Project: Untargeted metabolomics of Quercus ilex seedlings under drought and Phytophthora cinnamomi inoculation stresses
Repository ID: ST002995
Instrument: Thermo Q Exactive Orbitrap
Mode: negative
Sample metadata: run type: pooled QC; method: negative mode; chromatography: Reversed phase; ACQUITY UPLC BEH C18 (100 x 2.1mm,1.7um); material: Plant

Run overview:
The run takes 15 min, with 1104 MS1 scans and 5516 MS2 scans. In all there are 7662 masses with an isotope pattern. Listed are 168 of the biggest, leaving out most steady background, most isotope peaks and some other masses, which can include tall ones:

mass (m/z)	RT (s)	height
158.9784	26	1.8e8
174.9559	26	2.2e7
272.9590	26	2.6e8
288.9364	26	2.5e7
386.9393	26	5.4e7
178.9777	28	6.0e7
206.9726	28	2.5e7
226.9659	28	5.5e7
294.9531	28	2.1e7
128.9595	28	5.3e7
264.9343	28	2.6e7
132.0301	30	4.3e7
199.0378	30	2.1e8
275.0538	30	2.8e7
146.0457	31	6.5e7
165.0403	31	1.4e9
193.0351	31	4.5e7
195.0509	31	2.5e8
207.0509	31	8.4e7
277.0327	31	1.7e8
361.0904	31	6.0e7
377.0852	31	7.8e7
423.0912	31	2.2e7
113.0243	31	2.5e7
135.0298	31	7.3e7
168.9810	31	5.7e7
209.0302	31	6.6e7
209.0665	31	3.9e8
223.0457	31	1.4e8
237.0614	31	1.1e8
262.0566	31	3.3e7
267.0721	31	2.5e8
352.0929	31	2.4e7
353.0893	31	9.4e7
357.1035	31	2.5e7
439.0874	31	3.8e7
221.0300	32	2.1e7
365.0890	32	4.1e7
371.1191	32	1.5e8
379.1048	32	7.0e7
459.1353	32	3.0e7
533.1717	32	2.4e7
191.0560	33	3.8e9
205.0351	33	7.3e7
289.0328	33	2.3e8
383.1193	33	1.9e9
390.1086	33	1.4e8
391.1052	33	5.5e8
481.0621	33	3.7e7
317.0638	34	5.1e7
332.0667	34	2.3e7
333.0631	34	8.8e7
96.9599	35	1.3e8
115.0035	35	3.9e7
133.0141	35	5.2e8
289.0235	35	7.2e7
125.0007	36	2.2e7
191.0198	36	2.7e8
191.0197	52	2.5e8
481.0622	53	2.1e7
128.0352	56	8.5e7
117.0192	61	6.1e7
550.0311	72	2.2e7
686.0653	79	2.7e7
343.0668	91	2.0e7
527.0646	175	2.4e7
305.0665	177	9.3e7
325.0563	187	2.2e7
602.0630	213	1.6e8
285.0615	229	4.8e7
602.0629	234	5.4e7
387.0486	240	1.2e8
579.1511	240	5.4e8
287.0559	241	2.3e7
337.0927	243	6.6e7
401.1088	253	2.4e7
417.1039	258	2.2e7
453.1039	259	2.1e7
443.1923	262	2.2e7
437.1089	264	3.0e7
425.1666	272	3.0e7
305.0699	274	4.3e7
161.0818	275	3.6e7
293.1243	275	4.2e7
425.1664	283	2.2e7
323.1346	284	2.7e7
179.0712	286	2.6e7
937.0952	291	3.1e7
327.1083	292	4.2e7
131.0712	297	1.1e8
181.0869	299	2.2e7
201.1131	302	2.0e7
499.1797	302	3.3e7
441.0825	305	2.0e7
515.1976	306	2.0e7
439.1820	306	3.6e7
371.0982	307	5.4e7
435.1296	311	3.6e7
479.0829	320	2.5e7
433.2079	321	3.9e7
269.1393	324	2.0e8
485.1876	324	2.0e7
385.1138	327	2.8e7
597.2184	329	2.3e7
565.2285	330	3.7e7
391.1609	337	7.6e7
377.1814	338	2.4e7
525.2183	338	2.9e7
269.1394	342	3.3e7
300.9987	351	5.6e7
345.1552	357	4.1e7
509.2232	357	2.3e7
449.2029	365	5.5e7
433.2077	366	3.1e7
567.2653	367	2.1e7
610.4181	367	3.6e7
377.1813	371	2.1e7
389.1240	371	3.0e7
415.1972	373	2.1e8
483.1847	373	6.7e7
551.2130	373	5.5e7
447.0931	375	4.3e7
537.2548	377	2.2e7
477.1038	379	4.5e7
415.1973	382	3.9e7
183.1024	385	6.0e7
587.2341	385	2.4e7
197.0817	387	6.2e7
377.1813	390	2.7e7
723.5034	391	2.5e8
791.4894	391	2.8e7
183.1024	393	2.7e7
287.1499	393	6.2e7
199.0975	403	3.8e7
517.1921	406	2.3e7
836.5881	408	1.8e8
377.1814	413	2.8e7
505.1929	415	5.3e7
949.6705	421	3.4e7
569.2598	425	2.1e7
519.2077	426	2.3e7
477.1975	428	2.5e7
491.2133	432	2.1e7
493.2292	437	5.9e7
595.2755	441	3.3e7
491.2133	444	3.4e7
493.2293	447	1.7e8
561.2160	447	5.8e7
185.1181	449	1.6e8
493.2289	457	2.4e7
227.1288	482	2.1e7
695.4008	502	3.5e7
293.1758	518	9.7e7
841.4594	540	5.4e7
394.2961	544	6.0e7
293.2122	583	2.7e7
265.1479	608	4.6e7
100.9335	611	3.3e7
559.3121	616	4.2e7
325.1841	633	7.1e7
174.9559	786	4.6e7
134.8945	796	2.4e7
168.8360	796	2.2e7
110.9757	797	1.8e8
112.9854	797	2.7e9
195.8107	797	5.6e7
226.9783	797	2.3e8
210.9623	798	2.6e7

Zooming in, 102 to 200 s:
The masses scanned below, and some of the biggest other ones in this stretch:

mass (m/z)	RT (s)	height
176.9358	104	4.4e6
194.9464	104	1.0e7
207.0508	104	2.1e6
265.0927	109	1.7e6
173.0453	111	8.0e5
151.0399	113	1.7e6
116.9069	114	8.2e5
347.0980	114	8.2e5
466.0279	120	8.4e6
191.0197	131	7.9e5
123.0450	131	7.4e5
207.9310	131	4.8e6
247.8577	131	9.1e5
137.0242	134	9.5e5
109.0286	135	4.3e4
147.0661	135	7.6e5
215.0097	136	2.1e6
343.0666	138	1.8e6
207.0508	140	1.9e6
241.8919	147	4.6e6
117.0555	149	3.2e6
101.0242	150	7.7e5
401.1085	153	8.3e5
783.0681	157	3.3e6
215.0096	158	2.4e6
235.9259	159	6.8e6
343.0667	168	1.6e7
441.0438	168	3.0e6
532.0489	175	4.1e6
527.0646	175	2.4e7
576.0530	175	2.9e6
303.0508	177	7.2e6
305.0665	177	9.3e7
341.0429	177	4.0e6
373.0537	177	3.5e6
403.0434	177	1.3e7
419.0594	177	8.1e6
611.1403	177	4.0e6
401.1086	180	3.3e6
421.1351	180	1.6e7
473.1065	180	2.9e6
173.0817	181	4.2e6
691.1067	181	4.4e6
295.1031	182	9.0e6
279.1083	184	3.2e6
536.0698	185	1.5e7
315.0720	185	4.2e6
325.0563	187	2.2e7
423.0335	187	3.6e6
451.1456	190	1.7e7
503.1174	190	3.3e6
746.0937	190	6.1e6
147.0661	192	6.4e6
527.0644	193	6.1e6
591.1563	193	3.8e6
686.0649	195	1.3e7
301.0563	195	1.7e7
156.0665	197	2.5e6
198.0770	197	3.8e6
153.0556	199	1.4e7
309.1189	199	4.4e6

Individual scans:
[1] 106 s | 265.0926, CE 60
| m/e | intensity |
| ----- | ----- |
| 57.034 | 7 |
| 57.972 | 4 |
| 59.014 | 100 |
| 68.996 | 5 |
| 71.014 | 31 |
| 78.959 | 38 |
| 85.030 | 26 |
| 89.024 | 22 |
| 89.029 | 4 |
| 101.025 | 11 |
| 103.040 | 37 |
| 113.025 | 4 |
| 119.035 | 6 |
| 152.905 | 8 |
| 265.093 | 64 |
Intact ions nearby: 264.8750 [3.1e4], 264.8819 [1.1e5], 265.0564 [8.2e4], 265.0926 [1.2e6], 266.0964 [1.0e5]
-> C10H17O8-; most likely C10H18O8 as [M-H]-. No structure assigned. (p = 0.96). Class: Organooxygen compounds.
Possible structures for C10H18O8 [M-H]- (probability):
CC(C)(OC1OC(CO)C(O)C(O)C1O)C(=O)O 23%
not listed 77%
Peak assignments:
57.034: C3H5O-
59.014: C2H3O2-
71.014: C3H3O2-
85.030: C4H5O2-
89.024: C3H5O3-
101.025: C4H5O3-
103.040: C4H7O3-
113.025: C5H5O3-
119.035: C4H7O4-
265.093: C10H17O8- (precursor)

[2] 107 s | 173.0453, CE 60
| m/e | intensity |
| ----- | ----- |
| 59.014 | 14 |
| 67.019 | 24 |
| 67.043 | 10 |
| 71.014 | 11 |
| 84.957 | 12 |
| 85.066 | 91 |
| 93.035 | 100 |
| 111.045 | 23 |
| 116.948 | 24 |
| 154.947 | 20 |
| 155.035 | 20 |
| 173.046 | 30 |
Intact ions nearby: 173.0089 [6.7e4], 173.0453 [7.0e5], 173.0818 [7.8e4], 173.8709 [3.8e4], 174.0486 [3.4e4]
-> The ion is C7H9O5-. (p = 1.00).
Peak assignments:
59.014: C2H3O2-
67.019: C4H3O-
71.014: C3H3O2-
85.066: C5H9O- loss of C2O4
93.035: C6H5O- loss of CH4O4
111.045: C6H7O2- loss of CH2O3
155.035: C7H7O4- loss of H2O
173.046: C7H9O5- (precursor)

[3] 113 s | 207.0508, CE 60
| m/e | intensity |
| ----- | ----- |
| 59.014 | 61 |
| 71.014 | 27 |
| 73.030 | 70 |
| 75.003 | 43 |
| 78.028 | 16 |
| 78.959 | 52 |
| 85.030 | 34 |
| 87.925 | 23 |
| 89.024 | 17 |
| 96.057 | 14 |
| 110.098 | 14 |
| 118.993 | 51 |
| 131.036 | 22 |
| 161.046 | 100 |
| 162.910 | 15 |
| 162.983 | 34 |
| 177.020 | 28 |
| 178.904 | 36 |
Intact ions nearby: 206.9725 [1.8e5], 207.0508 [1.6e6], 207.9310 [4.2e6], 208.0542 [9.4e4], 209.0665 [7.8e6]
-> The ion is C7H11O7-. (p = 1.00).
Peak assignments:
59.014: C2H3O2-
71.014: C3H3O2-
73.030: C3H5O2-
85.030: C4H5O2-
89.024: C3H5O3-
131.036: C5H7O4- loss of C2H4O3
161.046: C6H9O5- loss of CH2O2

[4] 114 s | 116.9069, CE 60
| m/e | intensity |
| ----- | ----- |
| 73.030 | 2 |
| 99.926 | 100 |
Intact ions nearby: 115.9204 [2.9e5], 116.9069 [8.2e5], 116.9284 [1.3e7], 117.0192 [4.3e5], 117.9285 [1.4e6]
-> The ion is CCl3-. The spectrum may be mixed.

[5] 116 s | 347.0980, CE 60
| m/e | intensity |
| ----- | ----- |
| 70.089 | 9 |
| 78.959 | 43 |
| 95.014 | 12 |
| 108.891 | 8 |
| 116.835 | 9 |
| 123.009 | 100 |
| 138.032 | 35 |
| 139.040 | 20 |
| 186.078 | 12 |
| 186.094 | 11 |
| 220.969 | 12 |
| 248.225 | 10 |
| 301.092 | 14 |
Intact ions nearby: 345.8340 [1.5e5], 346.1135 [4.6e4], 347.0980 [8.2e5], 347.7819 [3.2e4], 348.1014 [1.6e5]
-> The ion is C14H19O10-. This ion alone may not settle the call. (p = 0.97).
Peak assignments:
95.014: C5H3O2-
138.032: C7H6O3-•
139.040: C7H7O3-

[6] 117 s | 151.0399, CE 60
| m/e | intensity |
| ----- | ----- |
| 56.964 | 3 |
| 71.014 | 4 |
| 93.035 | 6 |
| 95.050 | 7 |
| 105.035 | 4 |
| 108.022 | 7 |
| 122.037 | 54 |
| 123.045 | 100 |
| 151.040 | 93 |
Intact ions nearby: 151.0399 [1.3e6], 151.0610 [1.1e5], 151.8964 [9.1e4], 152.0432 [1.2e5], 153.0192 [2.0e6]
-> The ion is C8H7O3-. (p = 1.00).
Peak assignments:
93.035: C6H5O- loss of C2H2O2
95.050: C6H7O- loss of C2O2
105.035: C7H5O- loss of CH2O2
122.037: C7H6O2-•
123.045: C7H7O2- loss of CO
151.040: C8H7O3- (precursor)

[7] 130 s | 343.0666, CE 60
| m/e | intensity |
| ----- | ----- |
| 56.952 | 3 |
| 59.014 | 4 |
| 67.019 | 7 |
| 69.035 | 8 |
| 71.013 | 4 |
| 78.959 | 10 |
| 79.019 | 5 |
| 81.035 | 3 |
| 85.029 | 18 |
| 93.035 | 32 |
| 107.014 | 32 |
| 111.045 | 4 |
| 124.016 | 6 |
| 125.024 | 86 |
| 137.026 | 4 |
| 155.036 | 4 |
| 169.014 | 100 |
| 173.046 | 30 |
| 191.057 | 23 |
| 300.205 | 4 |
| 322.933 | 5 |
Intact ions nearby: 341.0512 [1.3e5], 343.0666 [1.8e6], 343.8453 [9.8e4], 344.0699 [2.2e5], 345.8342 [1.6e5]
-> The ion is C14H15O10-. (p = 1.00). Class: Organooxygen compounds.
Peak assignments:
59.014: C2H3O2-
67.019: C4H3O-
69.035: C4H5O-
79.019: C5H3O-
85.029: C4H5O2-
93.035: C6H5O-
111.045: C6H7O2-
125.024: C6H5O3-
169.014: C7H5O5-
173.046: C7H9O5-
191.057: C7H11O6-

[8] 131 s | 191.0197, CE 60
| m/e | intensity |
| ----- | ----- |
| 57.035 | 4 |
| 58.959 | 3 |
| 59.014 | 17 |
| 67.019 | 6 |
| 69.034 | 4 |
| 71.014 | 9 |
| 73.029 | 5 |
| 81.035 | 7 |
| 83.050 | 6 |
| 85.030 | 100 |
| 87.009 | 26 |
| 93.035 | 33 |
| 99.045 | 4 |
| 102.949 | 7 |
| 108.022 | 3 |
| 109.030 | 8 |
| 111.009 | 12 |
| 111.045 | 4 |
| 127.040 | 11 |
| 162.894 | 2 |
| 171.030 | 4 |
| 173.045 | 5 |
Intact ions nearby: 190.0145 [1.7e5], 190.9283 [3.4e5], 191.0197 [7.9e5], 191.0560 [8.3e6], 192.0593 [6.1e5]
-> Citric acid, O=C(O)CC(O)(CC(=O)O)C(=O)O; C6H8O7, [M-H]-. No standard was run. (p = 0.92). Class: Carboxylic acids and derivatives.
Possible structures for C6H8O7 [M-H]- (probability):
Citric acid, O=C(O)CC(O)(CC(=O)O)C(=O)O 92%
not listed 8%
Peak assignments:
57.035: C3H5O-
59.014: C2H3O2- acetate or sugar cross-ring ion
67.019: C4H3O-
71.014: C3H3O2-
73.029: C3H5O2-
85.030: C4H5O2-
87.009: C3H3O3-
111.009: C5H3O3- loss of CH4O4

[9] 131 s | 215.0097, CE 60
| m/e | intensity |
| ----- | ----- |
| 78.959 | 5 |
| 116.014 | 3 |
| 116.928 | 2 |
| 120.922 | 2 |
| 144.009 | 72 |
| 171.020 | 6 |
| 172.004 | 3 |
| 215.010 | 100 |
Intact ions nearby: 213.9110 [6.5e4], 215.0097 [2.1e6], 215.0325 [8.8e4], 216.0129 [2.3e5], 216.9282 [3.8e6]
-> C10H3N2O4-; most likely C10H4N2O4 as [M-H]-. No structure assigned. (p = 0.99).
Possible structures for C10H4N2O4 [M-H]- (probability):
pyrrolo[3,4-f]isoindole-1,3,5,7-tetrone, O=c1[nH]c(=O)c2cc3c(=O)[nH]c(=O)c3cc12 49%
pyrrolo[3,4-e]isoindole-1,3,6,8-tetrone, O=c1[nH]c(=O)c2c1ccc1c(=O)[nH]c(=O)c12 11%
3,5-diiminofuro[3,4-f][2]benzofuran-1,7-dione, N=c1oc(=O)c2cc3c(=O)oc(=N)c3cc12 4%
not listed 36%

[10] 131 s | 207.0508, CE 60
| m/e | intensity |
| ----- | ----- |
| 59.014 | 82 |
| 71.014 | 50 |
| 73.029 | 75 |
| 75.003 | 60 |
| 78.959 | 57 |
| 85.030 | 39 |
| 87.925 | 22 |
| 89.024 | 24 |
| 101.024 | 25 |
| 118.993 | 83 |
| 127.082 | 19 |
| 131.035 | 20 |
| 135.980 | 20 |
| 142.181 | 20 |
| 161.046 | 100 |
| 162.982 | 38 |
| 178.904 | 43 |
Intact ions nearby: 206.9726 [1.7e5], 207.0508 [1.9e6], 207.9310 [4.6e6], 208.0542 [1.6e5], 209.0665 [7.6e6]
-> The ion is C7H11O7-. (p = 1.00).
Peak assignments:
59.014: C2H3O2-
71.014: C3H3O2-
73.029: C3H5O2-
85.030: C4H5O2-
89.024: C3H5O3-
101.024: C4H5O3-
131.035: C5H7O4- loss of C2H4O3
161.046: C6H9O5- loss of CH2O2

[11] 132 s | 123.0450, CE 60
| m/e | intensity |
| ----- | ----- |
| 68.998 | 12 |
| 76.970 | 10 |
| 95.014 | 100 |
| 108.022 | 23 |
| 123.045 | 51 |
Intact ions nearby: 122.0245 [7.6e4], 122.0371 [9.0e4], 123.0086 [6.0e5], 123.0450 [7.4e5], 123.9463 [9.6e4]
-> The ion is C7H7O2-. (p = 1.00). Class: Phenols. May be an in-source fragment.
Peak assignments:
68.998: C3HO2- loss of C4H6
95.014: C5H3O2- loss of C2H4
108.022: C6H4O2-•
123.045: C7H7O2- (precursor)

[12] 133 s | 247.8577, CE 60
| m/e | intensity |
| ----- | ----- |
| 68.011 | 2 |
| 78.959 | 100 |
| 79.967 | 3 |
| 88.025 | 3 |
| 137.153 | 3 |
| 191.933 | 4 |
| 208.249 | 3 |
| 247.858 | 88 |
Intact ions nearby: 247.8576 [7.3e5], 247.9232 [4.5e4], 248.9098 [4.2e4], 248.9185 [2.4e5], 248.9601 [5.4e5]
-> Reads as inorganic or metal-containing ion. (p = 0.65)

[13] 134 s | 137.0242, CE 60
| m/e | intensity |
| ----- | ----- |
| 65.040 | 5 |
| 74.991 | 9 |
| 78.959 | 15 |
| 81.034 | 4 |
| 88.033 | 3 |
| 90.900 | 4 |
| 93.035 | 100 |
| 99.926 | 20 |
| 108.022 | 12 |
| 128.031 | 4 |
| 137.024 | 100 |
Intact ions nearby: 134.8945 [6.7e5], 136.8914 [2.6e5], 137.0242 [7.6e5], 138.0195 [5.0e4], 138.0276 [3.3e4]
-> The ion is C7H5O3-. (p = 1.00). Class: Benzene and substituted derivatives.
Peak assignments:
65.040: C5H5- loss of C2O3
81.034: C5H5O- loss of C2O2
93.035: C6H5O- loss of CO2
108.022: C6H4O2-•
137.024: C7H5O3- (precursor)

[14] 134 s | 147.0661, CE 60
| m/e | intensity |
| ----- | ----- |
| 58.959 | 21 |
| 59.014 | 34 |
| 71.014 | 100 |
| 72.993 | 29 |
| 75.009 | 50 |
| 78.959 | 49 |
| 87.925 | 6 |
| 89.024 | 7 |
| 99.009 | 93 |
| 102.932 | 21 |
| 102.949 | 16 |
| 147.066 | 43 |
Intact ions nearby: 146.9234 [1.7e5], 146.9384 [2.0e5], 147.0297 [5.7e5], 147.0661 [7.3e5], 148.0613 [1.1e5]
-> The ion is C6H11O4-. (p = 1.00).
Peak assignments:
59.014: C2H3O2- loss of C4H8O2
71.014: C3H3O2- loss of C3H8O2
72.993: C2HO3- loss of C4H10O
75.009: C2H3O3- loss of C4H8O
89.024: C3H5O3- loss of C3H6O
99.009: C4H3O3-
147.066: C6H11O4- (precursor)

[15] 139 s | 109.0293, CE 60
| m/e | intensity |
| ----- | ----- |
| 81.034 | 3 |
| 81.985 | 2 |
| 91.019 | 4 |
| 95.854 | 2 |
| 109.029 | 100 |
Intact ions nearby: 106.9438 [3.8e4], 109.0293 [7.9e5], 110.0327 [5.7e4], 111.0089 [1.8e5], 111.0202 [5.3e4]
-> C6H5O2-; most likely C6H6O2 as [M-H]-. No structure assigned. (p = 0.98).
Possible structures for C6H6O2 [M-H]- (probability):
Catechol, Oc1ccccc1O 34%
Hydroquinone, Oc1ccc(O)cc1 5%
not listed 61%
Peak assignments:
81.034: C5H5O- loss of CO
109.029: C6H5O2- (precursor)

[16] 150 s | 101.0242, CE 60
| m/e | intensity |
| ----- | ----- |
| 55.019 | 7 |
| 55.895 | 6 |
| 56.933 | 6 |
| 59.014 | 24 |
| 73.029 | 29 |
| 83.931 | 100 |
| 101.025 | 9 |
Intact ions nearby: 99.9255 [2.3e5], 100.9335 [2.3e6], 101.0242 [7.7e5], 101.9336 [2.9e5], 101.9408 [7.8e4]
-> The ion is C4H5O3-. The spectrum may be mixed.

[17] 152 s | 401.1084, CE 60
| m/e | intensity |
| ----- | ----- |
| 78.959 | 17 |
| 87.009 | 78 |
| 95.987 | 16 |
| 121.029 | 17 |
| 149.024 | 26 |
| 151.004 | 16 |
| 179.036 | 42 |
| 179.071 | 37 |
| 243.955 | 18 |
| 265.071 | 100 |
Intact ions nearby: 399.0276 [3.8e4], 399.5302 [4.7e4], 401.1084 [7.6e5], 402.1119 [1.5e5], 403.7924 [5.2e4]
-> Best ion formula, uncertain: C17H21O11-. (p = 0.81).
Possible structures for C16H20O9 [M+HCOO]- (probability):
COc1cc(C2CC(=O)OC23OCC(O)C(O)C3O)cc(OC)c1O (in silico) 9%
COc1cc(C=CC(=O)C(=O)C(O)C(O)C(O)CO)cc(OC)c1O (in silico) 6%
not listed 85%
Peak assignments:
87.009: C3H3O3-
121.029: C7H5O2-
149.024: C8H5O3-
179.036: C9H7O4-
179.071: C10H11O3-
265.071: C13H13O6-

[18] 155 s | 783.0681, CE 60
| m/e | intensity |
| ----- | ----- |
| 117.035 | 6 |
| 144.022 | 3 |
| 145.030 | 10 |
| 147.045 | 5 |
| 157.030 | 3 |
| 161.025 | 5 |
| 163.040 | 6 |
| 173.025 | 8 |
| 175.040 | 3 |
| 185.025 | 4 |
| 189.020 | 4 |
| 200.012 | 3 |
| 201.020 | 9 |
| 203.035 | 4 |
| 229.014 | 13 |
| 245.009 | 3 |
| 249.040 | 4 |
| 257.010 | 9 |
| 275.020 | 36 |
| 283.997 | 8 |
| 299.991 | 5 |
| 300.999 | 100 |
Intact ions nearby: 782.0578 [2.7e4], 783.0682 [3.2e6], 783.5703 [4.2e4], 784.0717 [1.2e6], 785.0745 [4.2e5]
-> Tentatively O=C1OC2C(O)OC3COC(=O)c4cc(O)c(O)c(O)c4-c4c(cc(O)c(O)c4O)C(=O)OC3C2OC(=O)c2cc(O)c(O)c(O)c2-c2cc1c(O)c(O)c2O or a related isomer (C34H24O22, [M-H]-). (p = 0.52). Class: Tannins.
Peak assignments:
117.035: C8H5O-
145.030: C9H5O2-
147.045: C9H7O2-
161.025: C9H5O3-
163.040: C9H7O3-
275.020: C13H7O7-

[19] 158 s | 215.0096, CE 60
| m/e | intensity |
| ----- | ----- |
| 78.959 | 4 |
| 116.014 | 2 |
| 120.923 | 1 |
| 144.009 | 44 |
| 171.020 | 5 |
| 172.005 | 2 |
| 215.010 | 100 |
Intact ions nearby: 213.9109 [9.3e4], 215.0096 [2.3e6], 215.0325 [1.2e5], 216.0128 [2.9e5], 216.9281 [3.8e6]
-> C10H3N2O4-; most likely C10H4N2O4 as [M-H]-. No structure assigned. (p = 0.99).
Possible structures for C10H4N2O4 [M-H]- (probability):
pyrrolo[3,4-f]isoindole-1,3,5,7-tetrone, O=c1[nH]c(=O)c2cc3c(=O)[nH]c(=O)c3cc12 49%
pyrrolo[3,4-e]isoindole-1,3,6,8-tetrone, O=c1[nH]c(=O)c2c1ccc1c(=O)[nH]c(=O)c12 11%
3,5-diiminofuro[3,4-f][2]benzofuran-1,7-dione, N=c1oc(=O)c2cc3c(=O)oc(=N)c3cc12 4%
not listed 36%

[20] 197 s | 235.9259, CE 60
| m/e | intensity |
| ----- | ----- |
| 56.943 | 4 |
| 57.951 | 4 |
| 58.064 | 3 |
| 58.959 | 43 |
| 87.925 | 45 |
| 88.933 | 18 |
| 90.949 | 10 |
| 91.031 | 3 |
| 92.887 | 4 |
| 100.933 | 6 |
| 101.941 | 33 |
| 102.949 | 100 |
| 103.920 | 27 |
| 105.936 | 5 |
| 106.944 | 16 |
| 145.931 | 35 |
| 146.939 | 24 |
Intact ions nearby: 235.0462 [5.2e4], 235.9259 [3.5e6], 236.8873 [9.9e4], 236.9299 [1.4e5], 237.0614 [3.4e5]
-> Reads as inorganic or metal-containing ion. (p = 0.80)

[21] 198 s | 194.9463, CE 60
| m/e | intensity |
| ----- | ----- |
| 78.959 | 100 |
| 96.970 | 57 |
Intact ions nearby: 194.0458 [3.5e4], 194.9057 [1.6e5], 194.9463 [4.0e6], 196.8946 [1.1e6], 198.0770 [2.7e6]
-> Reads as inorganic or metal-containing ion. (p = 0.80)

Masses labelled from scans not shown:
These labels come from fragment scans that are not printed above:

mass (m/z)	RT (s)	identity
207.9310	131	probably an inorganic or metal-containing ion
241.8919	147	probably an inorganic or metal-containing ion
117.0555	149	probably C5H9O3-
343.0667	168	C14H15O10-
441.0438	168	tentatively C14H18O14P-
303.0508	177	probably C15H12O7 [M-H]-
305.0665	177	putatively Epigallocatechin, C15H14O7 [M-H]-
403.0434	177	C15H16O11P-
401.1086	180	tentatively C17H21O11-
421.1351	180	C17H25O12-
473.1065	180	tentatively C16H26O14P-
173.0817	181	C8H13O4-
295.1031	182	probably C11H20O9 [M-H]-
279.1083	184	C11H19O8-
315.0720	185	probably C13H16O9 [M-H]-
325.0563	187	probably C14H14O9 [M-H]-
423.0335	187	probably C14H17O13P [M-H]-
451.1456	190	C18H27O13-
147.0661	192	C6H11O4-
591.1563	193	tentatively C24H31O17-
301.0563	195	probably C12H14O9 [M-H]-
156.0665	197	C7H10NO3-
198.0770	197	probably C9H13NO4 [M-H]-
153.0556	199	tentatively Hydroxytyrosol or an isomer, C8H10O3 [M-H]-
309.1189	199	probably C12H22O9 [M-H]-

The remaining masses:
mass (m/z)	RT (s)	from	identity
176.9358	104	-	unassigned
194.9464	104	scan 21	probably an inorganic or metal-containing ion
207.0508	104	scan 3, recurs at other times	C7H11O7- (perhaps background, or a peak's tail)
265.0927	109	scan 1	probably C10H18O8 [M-H]-
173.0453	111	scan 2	C7H9O5-
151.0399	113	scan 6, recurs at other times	C8H7O3- (perhaps background, or a peak's tail)
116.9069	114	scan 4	probably CCl3- (the spectrum may be mixed)
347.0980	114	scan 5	probably C14H19O10-
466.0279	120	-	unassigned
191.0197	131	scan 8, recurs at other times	Citric acid, C6H8O7 [M-H]- (perhaps background, or a peak's tail)
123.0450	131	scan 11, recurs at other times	C7H7O2- (perhaps background, or a peak's tail)
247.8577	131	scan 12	probably an inorganic or metal-containing ion
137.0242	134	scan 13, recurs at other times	C7H5O3- (perhaps background, or a peak's tail)
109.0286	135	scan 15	probably C6H6O2 [M-H]-
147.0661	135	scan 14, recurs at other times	C6H11O4- (perhaps background, or a peak's tail)
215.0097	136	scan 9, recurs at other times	probably C10H4N2O4 [M-H]- (perhaps background, or a peak's tail)
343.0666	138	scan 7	C14H15O10-
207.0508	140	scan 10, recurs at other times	C7H11O7- (perhaps background, or a peak's tail)
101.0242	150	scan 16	probably C4H5O3- (the spectrum may be mixed)
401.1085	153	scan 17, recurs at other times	tentatively C17H21O11- (perhaps background, or a peak's tail)
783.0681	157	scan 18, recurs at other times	tentatively O=C1OC2C(O)OC3COC(=O)c4cc(O)c(O)c(O)c4-c4c(cc(O)c(O)c4O)C(=O)OC3C2OC(=O)c2cc(O)c(O)c(O)c2-c2cc1c(O)c(O)c2O or an isomer, C34H24O22 [M-H]- (perhaps background, or a peak's tail)
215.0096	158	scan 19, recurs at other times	probably C10H4N2O4 [M-H]- (perhaps background, or a peak's tail)
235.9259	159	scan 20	probably an inorganic or metal-containing ion
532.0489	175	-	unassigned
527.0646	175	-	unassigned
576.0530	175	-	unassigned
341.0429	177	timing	probably [M+Cl]- of the molecule that gives 305.0665 (putatively Epigallocatechin)
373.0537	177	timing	probably [M-H+HCOONa]- of the molecule that gives 305.0665 (putatively Epigallocatechin)
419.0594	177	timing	probably [M+CF3COO]- of the molecule that gives 305.0665 (putatively Epigallocatechin)
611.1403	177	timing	probably [2M-H]- of the molecule that gives 305.0665 (putatively Epigallocatechin)
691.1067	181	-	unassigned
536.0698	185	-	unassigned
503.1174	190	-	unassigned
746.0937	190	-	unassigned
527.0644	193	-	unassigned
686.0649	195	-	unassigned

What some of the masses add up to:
- At 177 s, 5 masses probably come from one molecule, putatively Epigallocatechin (C15H14O7): 305.0665 [M-H]-, 341.0429 [M+Cl]-, 373.0537 [M-H+HCOONa]-, 419.0594 [M+CF3COO]- and 611.1403 [2M-H]-.